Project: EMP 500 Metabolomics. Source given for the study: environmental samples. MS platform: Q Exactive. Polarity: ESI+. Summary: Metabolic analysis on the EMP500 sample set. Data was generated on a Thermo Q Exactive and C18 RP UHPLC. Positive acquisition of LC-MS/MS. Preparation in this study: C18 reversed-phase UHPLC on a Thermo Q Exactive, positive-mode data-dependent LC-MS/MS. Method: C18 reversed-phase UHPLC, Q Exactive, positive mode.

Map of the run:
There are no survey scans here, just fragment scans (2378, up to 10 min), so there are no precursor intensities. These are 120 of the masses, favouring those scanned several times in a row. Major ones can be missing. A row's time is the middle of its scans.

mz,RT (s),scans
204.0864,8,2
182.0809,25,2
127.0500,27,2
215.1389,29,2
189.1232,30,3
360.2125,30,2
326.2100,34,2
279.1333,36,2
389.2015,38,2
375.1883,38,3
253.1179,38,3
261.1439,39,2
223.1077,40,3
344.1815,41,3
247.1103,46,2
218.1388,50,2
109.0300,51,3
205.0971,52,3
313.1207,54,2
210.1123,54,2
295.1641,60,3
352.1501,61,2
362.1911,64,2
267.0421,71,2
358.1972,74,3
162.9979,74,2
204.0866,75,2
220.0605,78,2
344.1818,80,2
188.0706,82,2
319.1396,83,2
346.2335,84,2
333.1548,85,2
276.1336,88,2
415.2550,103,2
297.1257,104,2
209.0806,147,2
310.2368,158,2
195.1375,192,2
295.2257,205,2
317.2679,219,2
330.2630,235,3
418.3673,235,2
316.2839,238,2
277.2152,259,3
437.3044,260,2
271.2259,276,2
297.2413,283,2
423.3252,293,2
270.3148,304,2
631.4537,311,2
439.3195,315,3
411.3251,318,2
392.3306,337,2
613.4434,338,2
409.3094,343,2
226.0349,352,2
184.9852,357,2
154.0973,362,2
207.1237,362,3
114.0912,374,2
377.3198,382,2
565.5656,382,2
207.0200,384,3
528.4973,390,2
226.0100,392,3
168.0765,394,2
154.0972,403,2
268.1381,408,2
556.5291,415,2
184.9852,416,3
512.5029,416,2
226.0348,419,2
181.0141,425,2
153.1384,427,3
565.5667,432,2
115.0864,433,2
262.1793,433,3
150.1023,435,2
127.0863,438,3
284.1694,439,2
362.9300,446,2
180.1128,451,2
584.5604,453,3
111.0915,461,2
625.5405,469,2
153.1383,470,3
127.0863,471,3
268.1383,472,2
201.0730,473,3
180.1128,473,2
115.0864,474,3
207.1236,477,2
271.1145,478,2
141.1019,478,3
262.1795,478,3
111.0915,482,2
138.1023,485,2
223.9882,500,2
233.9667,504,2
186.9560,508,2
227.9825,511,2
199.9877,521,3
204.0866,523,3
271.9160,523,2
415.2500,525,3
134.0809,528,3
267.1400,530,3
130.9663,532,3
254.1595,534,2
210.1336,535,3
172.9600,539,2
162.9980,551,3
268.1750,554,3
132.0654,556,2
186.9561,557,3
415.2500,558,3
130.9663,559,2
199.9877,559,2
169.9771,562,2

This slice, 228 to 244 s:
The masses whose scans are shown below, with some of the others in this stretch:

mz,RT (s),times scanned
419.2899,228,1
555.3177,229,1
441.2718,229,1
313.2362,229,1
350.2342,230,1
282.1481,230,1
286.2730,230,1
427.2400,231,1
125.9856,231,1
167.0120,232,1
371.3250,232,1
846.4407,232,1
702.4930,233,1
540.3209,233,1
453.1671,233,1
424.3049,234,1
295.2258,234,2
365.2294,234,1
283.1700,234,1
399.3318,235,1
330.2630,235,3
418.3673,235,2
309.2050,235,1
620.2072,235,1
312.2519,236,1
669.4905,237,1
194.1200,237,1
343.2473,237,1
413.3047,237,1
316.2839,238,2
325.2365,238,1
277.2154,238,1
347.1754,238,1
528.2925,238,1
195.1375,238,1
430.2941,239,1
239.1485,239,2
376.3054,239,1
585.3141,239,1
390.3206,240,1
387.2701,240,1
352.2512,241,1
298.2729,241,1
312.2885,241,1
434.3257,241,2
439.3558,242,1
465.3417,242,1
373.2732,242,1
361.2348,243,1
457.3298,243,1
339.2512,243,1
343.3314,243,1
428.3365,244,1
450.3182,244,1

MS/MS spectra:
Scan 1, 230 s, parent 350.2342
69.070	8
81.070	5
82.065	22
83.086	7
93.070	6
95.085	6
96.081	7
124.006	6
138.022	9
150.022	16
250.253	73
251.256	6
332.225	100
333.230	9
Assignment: Ion C17H36NO4S+, likely [M+H]+ of C17H35NO4S; structure open. Estimated probability 0.88.
Fragment ions:
m/z 69.070 C5H9+
m/z 81.070 C6H9+
m/z 82.065 C5H8N+
m/z 83.086 C6H11+
m/z 93.070 C7H9+
m/z 95.085 C7H11+
m/z 96.081 C6H10N+
m/z 124.006 C2H6NO3S+
m/z 138.022 C3H8NO3S+
m/z 150.022 C4H8NO3S+
m/z 250.253 C17H32N+
m/z 332.225 C17H34NO3S+ (loss of H2O)

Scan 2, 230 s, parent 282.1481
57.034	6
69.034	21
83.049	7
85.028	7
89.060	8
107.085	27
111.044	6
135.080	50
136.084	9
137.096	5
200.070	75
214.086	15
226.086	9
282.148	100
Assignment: Ion C18H20NO2+, likely [M+H]+ of C18H19NO2; structure open. Estimated probability 0.78.
Fragment ions:
m/z 57.034 C3H5O+
m/z 69.034 C4H5O+
m/z 83.049 C5H7O+
m/z 85.028 C4H5O2+
m/z 107.085 C8H11+
m/z 111.044 C6H7O2+
m/z 135.080 C9H11O+
m/z 137.096 C9H13O+
m/z 200.070 C12H10NO2+ (loss of C6H10)
m/z 214.086 C13H12NO2+ (loss of C5H8)
m/z 226.086 C14H12NO2+ (loss of C4H8)
m/z 282.148 C18H20NO2+ (precursor)

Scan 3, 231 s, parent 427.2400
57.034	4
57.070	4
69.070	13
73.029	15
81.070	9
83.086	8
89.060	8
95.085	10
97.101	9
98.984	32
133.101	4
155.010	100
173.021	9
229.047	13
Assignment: Fragments with one fitting formula: 97.101 C7H13+, 95.085 C7H11+, 89.060 C4H9O2+, 83.086 C6H11+, 81.070 C6H9+, 73.029 C3H5O2+, 69.070 C5H9+. No formula scored well. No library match.

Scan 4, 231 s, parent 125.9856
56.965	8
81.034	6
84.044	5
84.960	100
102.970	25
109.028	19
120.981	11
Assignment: Reads as calcium adduct ion (CaC3H4NO2+). Estimated probability 0.65.

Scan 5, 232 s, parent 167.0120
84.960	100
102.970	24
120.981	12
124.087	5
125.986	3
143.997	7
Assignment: Likely inorganic or metal-containing ion. Estimated probability 0.80.

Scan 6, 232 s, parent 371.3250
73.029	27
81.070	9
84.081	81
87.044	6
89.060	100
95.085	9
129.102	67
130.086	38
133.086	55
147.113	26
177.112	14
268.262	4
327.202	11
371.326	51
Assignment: Best ion formula, uncertain: C21H43N2O3+. Estimated probability 0.88.
Fragment ions:
m/z 73.029 C3H5O2+
m/z 81.070 C6H9+
m/z 84.081 C5H10N+
m/z 87.044 C4H7O2+
m/z 95.085 C7H11+
m/z 129.102 C6H13N2O+
m/z 130.086 C6H12NO2+
m/z 147.113 C6H15N2O2+
m/z 371.326 C21H43N2O3+ (precursor)

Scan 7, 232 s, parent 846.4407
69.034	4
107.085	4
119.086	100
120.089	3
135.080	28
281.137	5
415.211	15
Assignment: Best ion formula, uncertain: C48H64NO12+. This ion alone may not settle the call. Estimated probability 0.70.
Fragment ions:
m/z 69.034 C4H5O+
m/z 119.086 C9H11+
m/z 135.080 C9H11O+
m/z 281.137 C15H21O5+
m/z 415.211 C24H31O6+

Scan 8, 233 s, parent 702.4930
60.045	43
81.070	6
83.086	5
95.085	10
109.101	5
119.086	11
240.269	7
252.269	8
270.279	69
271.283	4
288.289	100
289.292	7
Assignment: Candidate ion formulas, none certain: C41H68NO8+ 0.60. Top candidate: [M+H]+ of C41H67NO8. If C41H68NO8+: assigned ions: 288.289 C17H38NO2+, 270.279 C17H36NO+, 252.269 C17H34N+, 240.269 C16H34N+, 119.086 C9H11+, 109.101 C8H13+, 95.085 C7H11+, 83.086 C6H11+, 81.070 C6H9+, 60.045 C2H6NO+. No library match.

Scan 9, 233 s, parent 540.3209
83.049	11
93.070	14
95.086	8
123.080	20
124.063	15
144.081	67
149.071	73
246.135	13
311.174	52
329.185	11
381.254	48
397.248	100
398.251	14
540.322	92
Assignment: Fragments with one fitting formula: 144.081 C10H10N+, 95.086 C7H11+, 93.070 C7H9+, 83.049 C5H7O+. Candidate ion formulas, none certain: C34H42N3O3+ 0.14. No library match.

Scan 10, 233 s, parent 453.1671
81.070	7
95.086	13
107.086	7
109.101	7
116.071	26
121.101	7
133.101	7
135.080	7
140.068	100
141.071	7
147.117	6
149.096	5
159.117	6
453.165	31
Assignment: Fragments with one fitting formula: 159.117 C12H15+, 147.117 C11H15+, 133.101 C10H13+, 121.101 C9H13+, 116.071 C5H10NO2+, 109.101 C8H13+, 107.086 C8H11+, 95.086 C7H11+, 81.070 C6H9+. No formula scored well. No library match.

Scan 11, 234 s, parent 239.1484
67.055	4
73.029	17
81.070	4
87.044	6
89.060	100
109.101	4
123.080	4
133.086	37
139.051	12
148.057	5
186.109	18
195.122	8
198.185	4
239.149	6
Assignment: [M+H]+ of C10H22O6; probably pentaethylene glycol, OCCOCCOCCOCCOCCO or a near isomer. Estimated probability 0.75.
Candidates for C10H22O6 [M+H]+, with the chance of each:
pentaethylene glycol, OCCOCCOCCOCCOCCO 0.38
none of these 0.62
Fragment ions:
m/z 67.055 C5H7+
m/z 73.029 C3H5O2+
m/z 81.070 C6H9+
m/z 87.044 C4H7O2+
m/z 89.060 C4H9O2+
m/z 109.101 C8H13+
m/z 123.080 C8H11O+
m/z 133.086 C6H13O3+
m/z 195.122 C8H19O5+ (loss of C2H4O)
m/z 239.149 C10H23O6+ (precursor)

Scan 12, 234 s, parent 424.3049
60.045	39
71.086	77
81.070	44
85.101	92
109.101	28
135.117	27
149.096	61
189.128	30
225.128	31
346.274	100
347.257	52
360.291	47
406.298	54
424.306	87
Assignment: Composition C24H42NO5+; not identified further. Estimated probability 0.97.
Fragment ions:
m/z 60.045 C2H6NO+
m/z 71.086 C5H11+
m/z 81.070 C6H9+
m/z 85.101 C6H13+
m/z 109.101 C8H13+
m/z 135.117 C10H15+
m/z 149.096 C10H13O+
m/z 189.128 C13H17O+
m/z 225.128 C16H17O+
m/z 346.274 C22H36NO2+ (loss of C2H6O3)
m/z 347.257 C22H35O3+ (loss of C2H7NO2)
m/z 360.291 C23H38NO2+ (loss of CH2O2 + H2O)
m/z 424.306 C24H42NO5+ (precursor)

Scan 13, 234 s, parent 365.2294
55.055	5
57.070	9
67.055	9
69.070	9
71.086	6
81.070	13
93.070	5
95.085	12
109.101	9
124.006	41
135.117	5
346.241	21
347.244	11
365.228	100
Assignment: Fragments with one fitting formula: 135.117 C10H15+, 109.101 C8H13+, 95.085 C7H11+, 93.070 C7H9+, 81.070 C6H9+, 71.086 C5H11+, 69.070 C5H9+, 67.055 C5H7+, 57.070 C4H9+, 55.055 C4H7+. No formula scored well. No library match.

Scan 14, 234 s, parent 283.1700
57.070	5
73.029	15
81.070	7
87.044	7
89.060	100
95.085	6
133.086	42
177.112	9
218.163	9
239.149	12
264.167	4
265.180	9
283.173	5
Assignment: Fragments with one fitting formula: 95.085 C7H11+, 89.060 C4H9O2+, 87.044 C4H7O2+, 81.070 C6H9+, 73.029 C3H5O2+. Often a marker: 89.060 (polyethylene glycol unit); isomers are possible. No formula scored well. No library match.

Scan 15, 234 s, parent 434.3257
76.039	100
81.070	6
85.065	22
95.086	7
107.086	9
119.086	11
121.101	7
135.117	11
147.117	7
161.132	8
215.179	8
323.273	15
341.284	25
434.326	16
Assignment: Putatively Glycolithocholic acid (C26H43NO4, [M+H]+): C(CC(C)C1CCC2C3CCC4CC(O)CCC4(C)C3CCC12C)C(=O)NCC(=O)O. Belongs to Lipids and lipid-like molecules / Steroids and steroid derivatives.
Fragment ions:
m/z 76.039 C2H6NO2+
m/z 81.070 C6H9+
m/z 85.065 C5H9O+
m/z 95.086 C7H11+
m/z 107.086 C8H11+
m/z 119.086 C9H11+
m/z 121.101 C9H13+
m/z 135.117 C10H15+
m/z 147.117 C11H15+
m/z 161.132 C12H17+
m/z 215.179 C16H23+
m/z 323.273 C24H35+
m/z 341.284 C24H37O+ (loss of C2H7NO3)
m/z 434.326 C26H44NO4+ (precursor)

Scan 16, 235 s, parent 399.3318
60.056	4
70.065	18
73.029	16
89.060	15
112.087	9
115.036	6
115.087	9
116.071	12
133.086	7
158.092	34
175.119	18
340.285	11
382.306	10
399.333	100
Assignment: Ion C21H43N4O3+, likely [M+H]+ of C21H42N4O3; structure open. Estimated probability 0.95. Likely class: Carboxylic acids and derivatives.
Fragment ions:
m/z 70.065 C4H8N+
m/z 73.029 C3H5O2+
m/z 112.087 C5H10N3+
m/z 115.087 C5H11N2O+
m/z 116.071 C5H10NO2+
m/z 158.092 C6H12N3O2+
m/z 175.119 C6H15N4O2+
m/z 340.285 C20H38NO3+ (loss of CH5N3)
m/z 382.306 C21H40N3O3+ (loss of NH3)
m/z 399.333 C21H43N4O3+ (precursor)

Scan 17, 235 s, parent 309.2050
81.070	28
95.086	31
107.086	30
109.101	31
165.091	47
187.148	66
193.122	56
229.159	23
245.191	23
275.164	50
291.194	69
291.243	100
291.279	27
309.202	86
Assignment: Neutral losses: H2O to 291.194, CH2O2 + H2O to 245.191. Fragments with one fitting formula: 109.101 C8H13+, 107.086 C8H11+, 95.086 C7H11+, 81.070 C6H9+. No formula scored well. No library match.

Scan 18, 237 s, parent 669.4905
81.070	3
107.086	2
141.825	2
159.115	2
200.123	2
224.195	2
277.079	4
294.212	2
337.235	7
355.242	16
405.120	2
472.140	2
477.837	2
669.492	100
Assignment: Best ion formula, uncertain: C36H70NaO9+.

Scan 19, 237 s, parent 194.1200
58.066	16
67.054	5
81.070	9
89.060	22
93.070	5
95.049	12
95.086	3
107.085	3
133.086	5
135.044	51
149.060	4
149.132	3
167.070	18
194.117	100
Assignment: Fragments with one fitting formula: 89.060 C4H9O2+, 58.066 C3H8N+. Often a marker: 89.060 (polyethylene glycol unit); isomers are possible. No formula scored well. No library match.

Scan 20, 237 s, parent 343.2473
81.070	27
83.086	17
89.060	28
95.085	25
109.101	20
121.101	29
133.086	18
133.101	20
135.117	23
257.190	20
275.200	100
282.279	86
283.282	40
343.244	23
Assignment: Best ion formula, uncertain: C19H35O5+. Estimated probability 0.56.
Fragment ions:
m/z 81.070 C6H9+
m/z 83.086 C6H11+
m/z 95.085 C7H11+
m/z 109.101 C8H13+
m/z 121.101 C9H13+
m/z 133.101 C10H13+
m/z 135.117 C10H15+
m/z 257.190 C18H25O+
m/z 275.200 C18H27O2+
m/z 343.244 C19H35O5+ (precursor)

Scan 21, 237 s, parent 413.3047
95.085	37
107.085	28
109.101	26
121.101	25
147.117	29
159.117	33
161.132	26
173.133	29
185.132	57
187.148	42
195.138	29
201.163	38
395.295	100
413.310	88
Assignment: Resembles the [M+H-H2O]+ spectrum of 9-acetyl-17-hydroxy-10,14-dimethyl-20-oxahexacyclo[11.9.0.0<2,10>.0<4,9>.0<14, 19>.0<19,21>]docosane (CC(=O)C12CCCCC1CC1C3CC4OC45CC(O)CCC5(C)C3CCC12C, m/z 369.2788); the precursor differs by +C2H4O. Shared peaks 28, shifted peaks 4. That gives C27H41O3+. The link is tentative.
Fragment ions:
m/z 95.085 C7H11+
m/z 107.085 C8H11+
m/z 109.101 C8H13+
m/z 121.101 C9H13+
m/z 147.117 C11H15+
m/z 159.117 C12H15+
m/z 161.132 C12H17+
m/z 173.133 C13H17+
m/z 185.132 C14H17+
m/z 187.148 C14H19+
m/z 195.138 C12H19O2+
m/z 201.163 C15H21+
m/z 395.295 C27H39O2+ (loss of H2O)

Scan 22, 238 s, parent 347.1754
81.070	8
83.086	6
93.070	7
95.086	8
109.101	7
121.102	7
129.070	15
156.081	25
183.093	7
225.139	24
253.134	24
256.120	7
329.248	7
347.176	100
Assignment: Fragments with one fitting formula: 156.081 C11H10N+, 129.070 C10H9+, 121.102 C9H13+, 109.101 C8H13+, 95.086 C7H11+, 93.070 C7H9+, 83.086 C6H11+, 81.070 C6H9+. Candidate ion formulas, none certain: C22H23N2O2+ 0.30. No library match.

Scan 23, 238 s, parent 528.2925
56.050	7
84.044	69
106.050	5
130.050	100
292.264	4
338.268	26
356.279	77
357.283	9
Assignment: Best ion formula, uncertain: C28H43NNaO7+. This scan alone may not settle the call. Estimated probability 0.75.
Fragment ions:
m/z 56.050 C3H6N+
m/z 84.044 C4H6NO+
m/z 106.050 C3H8NO3+
m/z 130.050 C5H8NO3+
m/z 356.279 C20H38NO4+

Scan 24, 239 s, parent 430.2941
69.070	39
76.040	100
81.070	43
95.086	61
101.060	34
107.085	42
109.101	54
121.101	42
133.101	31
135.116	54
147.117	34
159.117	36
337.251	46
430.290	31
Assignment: Composition C26H40NO4+; not identified further. Estimated probability 0.97.
Fragment ions:
m/z 69.070 C5H9+
m/z 76.040 C2H6NO2+
m/z 81.070 C6H9+
m/z 95.086 C7H11+
m/z 101.060 C5H9O2+
m/z 107.085 C8H11+
m/z 109.101 C8H13+
m/z 121.101 C9H13+
m/z 133.101 C10H13+
m/z 135.116 C10H15+
m/z 147.117 C11H15+
m/z 159.117 C12H15+
m/z 337.251 C24H33O+ (loss of C2H7NO3)
m/z 430.290 C26H40NO4+ (precursor)

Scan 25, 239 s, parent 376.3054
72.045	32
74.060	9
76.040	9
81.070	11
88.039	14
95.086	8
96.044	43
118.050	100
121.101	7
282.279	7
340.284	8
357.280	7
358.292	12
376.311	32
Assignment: Composition C20H42NO5+; not identified further. Estimated probability 1.00. Likely class: Carboxylic acids and derivatives.
Fragment ions:
m/z 72.045 C3H6NO+
m/z 74.060 C3H8NO+
m/z 76.040 C2H6NO2+
m/z 81.070 C6H9+
m/z 88.039 C3H6NO2+
m/z 95.086 C7H11+
m/z 96.044 C5H6NO+
m/z 118.050 C4H8NO3+
m/z 121.101 C9H13+
m/z 282.279 C18H36NO+ (loss of C2H6O4)
m/z 340.284 C20H38NO3+ (loss of 2 H2O)

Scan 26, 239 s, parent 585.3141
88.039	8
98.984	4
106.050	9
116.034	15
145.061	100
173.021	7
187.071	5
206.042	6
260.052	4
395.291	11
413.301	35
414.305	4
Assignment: Ion C25H50N2O11P+, likely [M+H]+ of C25H49N2O11P; structure open. Estimated probability 0.74. Likely class: Carboxylic acids and derivatives.
Candidates for C25H49N2O11P [M+H]+, with the chance of each:
CC(C)CCCCCCCCCCCC(O)CC(=O)NCC(=O)NC(COP(=O)(O)OCC(O)CO)C(=O)O (in silico) 0.15
none of these 0.85
Fragment ions:
m/z 88.039 C3H6NO2+
m/z 106.050 C3H8NO3+
m/z 116.034 C4H6NO3+
m/z 145.061 C5H9N2O3+
m/z 173.021 C3H10O6P+
m/z 187.071 C7H11N2O4+
m/z 206.042 C3H13NO7P+
m/z 260.052 C6H15NO8P+

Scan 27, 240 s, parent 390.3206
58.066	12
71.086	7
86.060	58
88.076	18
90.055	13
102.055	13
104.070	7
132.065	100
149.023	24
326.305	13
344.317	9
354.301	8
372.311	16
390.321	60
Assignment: Ion C21H44NO5+, likely [M+H]+ of C21H43NO5; structure open. Estimated probability 0.99.
Fragment ions:
m/z 58.066 C3H8N+
m/z 71.086 C5H11+
m/z 86.060 C4H8NO+
m/z 88.076 C4H10NO+
m/z 90.055 C3H8NO2+
m/z 102.055 C4H8NO2+
m/z 104.070 C4H10NO2+
m/z 132.065 C5H10NO3+
m/z 326.305 C20H40NO2+ (loss of CH2O2 + H2O)
m/z 344.317 C20H42NO3+ (loss of CH2O2)
m/z 354.301 C21H40NO3+ (loss of 2 H2O)
m/z 372.311 C21H42NO4+ (loss of H2O)
m/z 390.321 C21H44NO5+ (precursor)

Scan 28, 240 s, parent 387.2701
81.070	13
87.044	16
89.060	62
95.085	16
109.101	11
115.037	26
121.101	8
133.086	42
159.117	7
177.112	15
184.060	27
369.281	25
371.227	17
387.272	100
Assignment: Fragments with one fitting formula: 159.117 C12H15+, 133.086 C6H13O3+, 121.101 C9H13+, 109.101 C8H13+, 95.085 C7H11+, 89.060 C4H9O2+, 87.044 C4H7O2+, 81.070 C6H9+. Often a marker: 133.086 (polyethylene glycol unit), 89.060 (polyethylene glycol unit); isomers are possible. No formula scored well. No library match.

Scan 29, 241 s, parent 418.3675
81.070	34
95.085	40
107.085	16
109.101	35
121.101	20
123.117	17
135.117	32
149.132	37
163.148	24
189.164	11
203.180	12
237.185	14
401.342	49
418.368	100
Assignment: Composition C27H48NO2+; not identified further. Estimated probability 1.00. Likely class: Steroids and steroid derivatives.
Fragment ions:
m/z 81.070 C6H9+
m/z 95.085 C7H11+
m/z 107.085 C8H11+
m/z 109.101 C8H13+
m/z 121.101 C9H13+
m/z 123.117 C9H15+
m/z 135.117 C10H15+
m/z 149.132 C11H17+
m/z 163.148 C12H19+
m/z 189.164 C14H21+
m/z 203.180 C15H23+
m/z 237.185 C15H25O2+
m/z 401.342 C27H45O2+ (loss of NH3)
m/z 418.368 C27H48NO2+ (precursor)

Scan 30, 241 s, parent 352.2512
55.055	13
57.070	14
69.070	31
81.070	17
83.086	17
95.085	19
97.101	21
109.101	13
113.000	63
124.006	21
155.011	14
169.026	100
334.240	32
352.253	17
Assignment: Ion C17H38NO4S+, likely [M+H]+ of C17H37NO4S; structure open. Estimated probability 0.86. Likely class: Organic sulfonic acids and derivatives. This scan alone may not settle the call.
Candidates for C17H37NO4S [M+H]+, with the chance of each:
Capnine, CC(C)CCCCCCCCCCCC(O)C(N)CS(=O)(=O)O 0.29
CCCCCCCCCCCCCCC(O)C(N)CS(=O)(=O)O (in silico) 0.06
none of these 0.65
Fragment ions:
m/z 55.055 C4H7+
m/z 57.070 C4H9+
m/z 69.070 C5H9+
m/z 81.070 C6H9+
m/z 83.086 C6H11+
m/z 95.085 C7H11+
m/z 97.101 C7H13+
m/z 109.101 C8H13+
m/z 124.006 C2H6NO3S+
m/z 334.240 C17H36NO3S+ (loss of H2O)
m/z 352.253 C17H38NO4S+ (precursor)

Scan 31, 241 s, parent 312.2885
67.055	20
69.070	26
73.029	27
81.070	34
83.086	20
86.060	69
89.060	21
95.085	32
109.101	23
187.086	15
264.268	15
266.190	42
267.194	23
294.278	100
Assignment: Tentatively the lipid SPB 19:2;O2 (C19H37NO2, [M+H]+). Estimated probability 0.84.
Fragment ions:
m/z 67.055 C5H7+
m/z 69.070 C5H9+
m/z 73.029 C3H5O2+
m/z 81.070 C6H9+
m/z 83.086 C6H11+
m/z 86.060 C4H8NO+
m/z 95.085 C7H11+
m/z 109.101 C8H13+
m/z 264.268 C18H34N+ (loss of CH4O2)
m/z 294.278 C19H36NO+ (loss of H2O)

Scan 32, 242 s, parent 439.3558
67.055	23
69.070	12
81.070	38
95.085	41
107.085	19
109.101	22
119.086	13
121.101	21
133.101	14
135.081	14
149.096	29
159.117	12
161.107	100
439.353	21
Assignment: Composition C30H47O2+; not identified further. Estimated probability 0.98.
Fragment ions:
m/z 67.055 C5H7+
m/z 69.070 C5H9+
m/z 81.070 C6H9+
m/z 95.085 C7H11+
m/z 107.085 C8H11+
m/z 109.101 C8H13+
m/z 119.086 C9H11+
m/z 121.101 C9H13+
m/z 133.101 C10H13+
m/z 135.081 C9H11O+
m/z 149.096 C10H13O+
m/z 159.117 C12H15+
m/z 439.353 C30H47O2+ (precursor)

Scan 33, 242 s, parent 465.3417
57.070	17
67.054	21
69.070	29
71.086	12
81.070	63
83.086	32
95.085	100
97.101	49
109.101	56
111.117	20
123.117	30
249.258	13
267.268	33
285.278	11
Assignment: Ion C24H49O8+, likely [M+H]+ of C24H48O8; structure open. Estimated probability 0.98. Likely class: Fatty Acyls.
Fragment ions:
m/z 57.070 C4H9+
m/z 67.054 C5H7+
m/z 69.070 C5H9+
m/z 71.086 C5H11+
m/z 81.070 C6H9+
m/z 83.086 C6H11+
m/z 95.085 C7H11+
m/z 97.101 C7H13+
m/z 109.101 C8H13+
m/z 111.117 C8H15+
m/z 123.117 C9H15+
m/z 249.258 C18H33+
m/z 267.268 C18H35O+
m/z 285.278 C18H37O2+

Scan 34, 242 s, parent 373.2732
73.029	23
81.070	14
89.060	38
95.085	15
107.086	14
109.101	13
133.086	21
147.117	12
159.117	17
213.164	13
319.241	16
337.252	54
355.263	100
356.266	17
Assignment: Composition C24H37O3+; not identified further. Estimated probability 1.00. Likely class: Steroids and steroid derivatives.
Fragment ions:
m/z 73.029 C3H5O2+
m/z 81.070 C6H9+
m/z 95.085 C7H11+
m/z 107.086 C8H11+
m/z 109.101 C8H13+
m/z 147.117 C11H15+
m/z 159.117 C12H15+
m/z 213.164 C16H21+
m/z 319.241 C24H31+ (loss of 3 H2O)
m/z 337.252 C24H33O+ (loss of 2 H2O)
m/z 355.263 C24H35O2+ (loss of H2O)

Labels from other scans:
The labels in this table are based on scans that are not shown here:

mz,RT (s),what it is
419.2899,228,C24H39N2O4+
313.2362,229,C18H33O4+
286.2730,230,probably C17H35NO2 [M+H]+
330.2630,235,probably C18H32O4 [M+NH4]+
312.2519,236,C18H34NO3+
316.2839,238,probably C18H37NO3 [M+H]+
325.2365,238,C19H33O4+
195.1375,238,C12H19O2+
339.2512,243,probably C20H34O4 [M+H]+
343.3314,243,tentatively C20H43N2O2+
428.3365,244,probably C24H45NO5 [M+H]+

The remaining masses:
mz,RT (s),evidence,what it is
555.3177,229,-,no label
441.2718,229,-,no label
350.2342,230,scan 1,probably C17H35NO4S [M+H]+
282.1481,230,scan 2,probably C18H19NO2 [M+H]+
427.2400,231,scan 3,no label
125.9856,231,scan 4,probably a calcium adduct ion
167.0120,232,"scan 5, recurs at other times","probably an inorganic or metal-containing ion (perhaps background, or a peak's tail)"
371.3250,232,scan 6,tentatively C21H43N2O3+
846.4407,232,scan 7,tentatively C48H64NO12+
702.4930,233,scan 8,no label
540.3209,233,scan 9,no label
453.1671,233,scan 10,no label
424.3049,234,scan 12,C24H42NO5+
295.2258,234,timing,probably [M+H-H2O]+ of the molecule that gives 330.2630 (C18H32O4)
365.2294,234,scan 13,no label
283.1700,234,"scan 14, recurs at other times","no label (perhaps background, or a peak's tail)"
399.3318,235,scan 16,probably C21H42N4O3 [M+H]+
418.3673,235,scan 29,C27H48NO2+
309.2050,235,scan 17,no label
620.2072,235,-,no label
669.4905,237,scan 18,tentatively C36H70NaO9+
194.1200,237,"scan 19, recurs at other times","no label (perhaps background, or a peak's tail)"
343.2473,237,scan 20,tentatively C19H35O5+
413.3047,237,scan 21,C27H41O3+
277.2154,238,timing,probably [M+H-2H2O]+ of the molecule that gives 330.2630 (C18H32O4)
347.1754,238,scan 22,no label
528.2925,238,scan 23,tentatively C28H43NNaO7+
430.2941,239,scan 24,C26H40NO4+
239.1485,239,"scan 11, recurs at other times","likely pentaethylene glycol or an isomer, C10H22O6 [M+H]+, usually a lab contaminant (perhaps background, or a peak's tail)"
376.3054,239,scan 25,C20H42NO5+
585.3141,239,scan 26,probably C25H49N2O11P [M+H]+
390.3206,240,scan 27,probably C21H43NO5 [M+H]+
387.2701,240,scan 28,no label
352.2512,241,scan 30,probably C17H37NO4S [M+H]+
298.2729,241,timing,probably [M+H-H2O]+ of the molecule that gives 316.2839 (C18H37NO3)
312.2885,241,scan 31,"tentatively SPB 19:2;O2, C19H37NO2 [M+H]+"
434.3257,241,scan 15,"putatively Glycolithocholic acid, C26H43NO4 [M+H]+"
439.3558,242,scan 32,C30H47O2+
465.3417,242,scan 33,probably C24H48O8 [M+H]+
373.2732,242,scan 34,C24H37O3+
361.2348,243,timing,probably [M+Na]+ of the molecule that gives 339.2512 (C20H34O4)
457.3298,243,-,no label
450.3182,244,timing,probably [M+Na]+ of the molecule that gives 428.3365 (C24H45NO5)

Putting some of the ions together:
- At 235 s, 3 masses probably come from one molecule, C18H32O4: 330.2630 [M+NH4]+, 295.2258 [M+H-H2O]+ and 277.2154 [M+H-2H2O]+.
- At 238 s, 2 masses probably come from one molecule, C18H37NO3: 316.2839 [M+H]+ and 298.2729 [M+H-H2O]+.
- At 243 s, 2 masses probably come from one molecule, C20H34O4: 339.2512 [M+H]+ and 361.2348 [M+Na]+.
- At 244 s, 2 masses probably come from one molecule, C24H45NO5: 428.3365 [M+H]+ and 450.3182 [M+Na]+.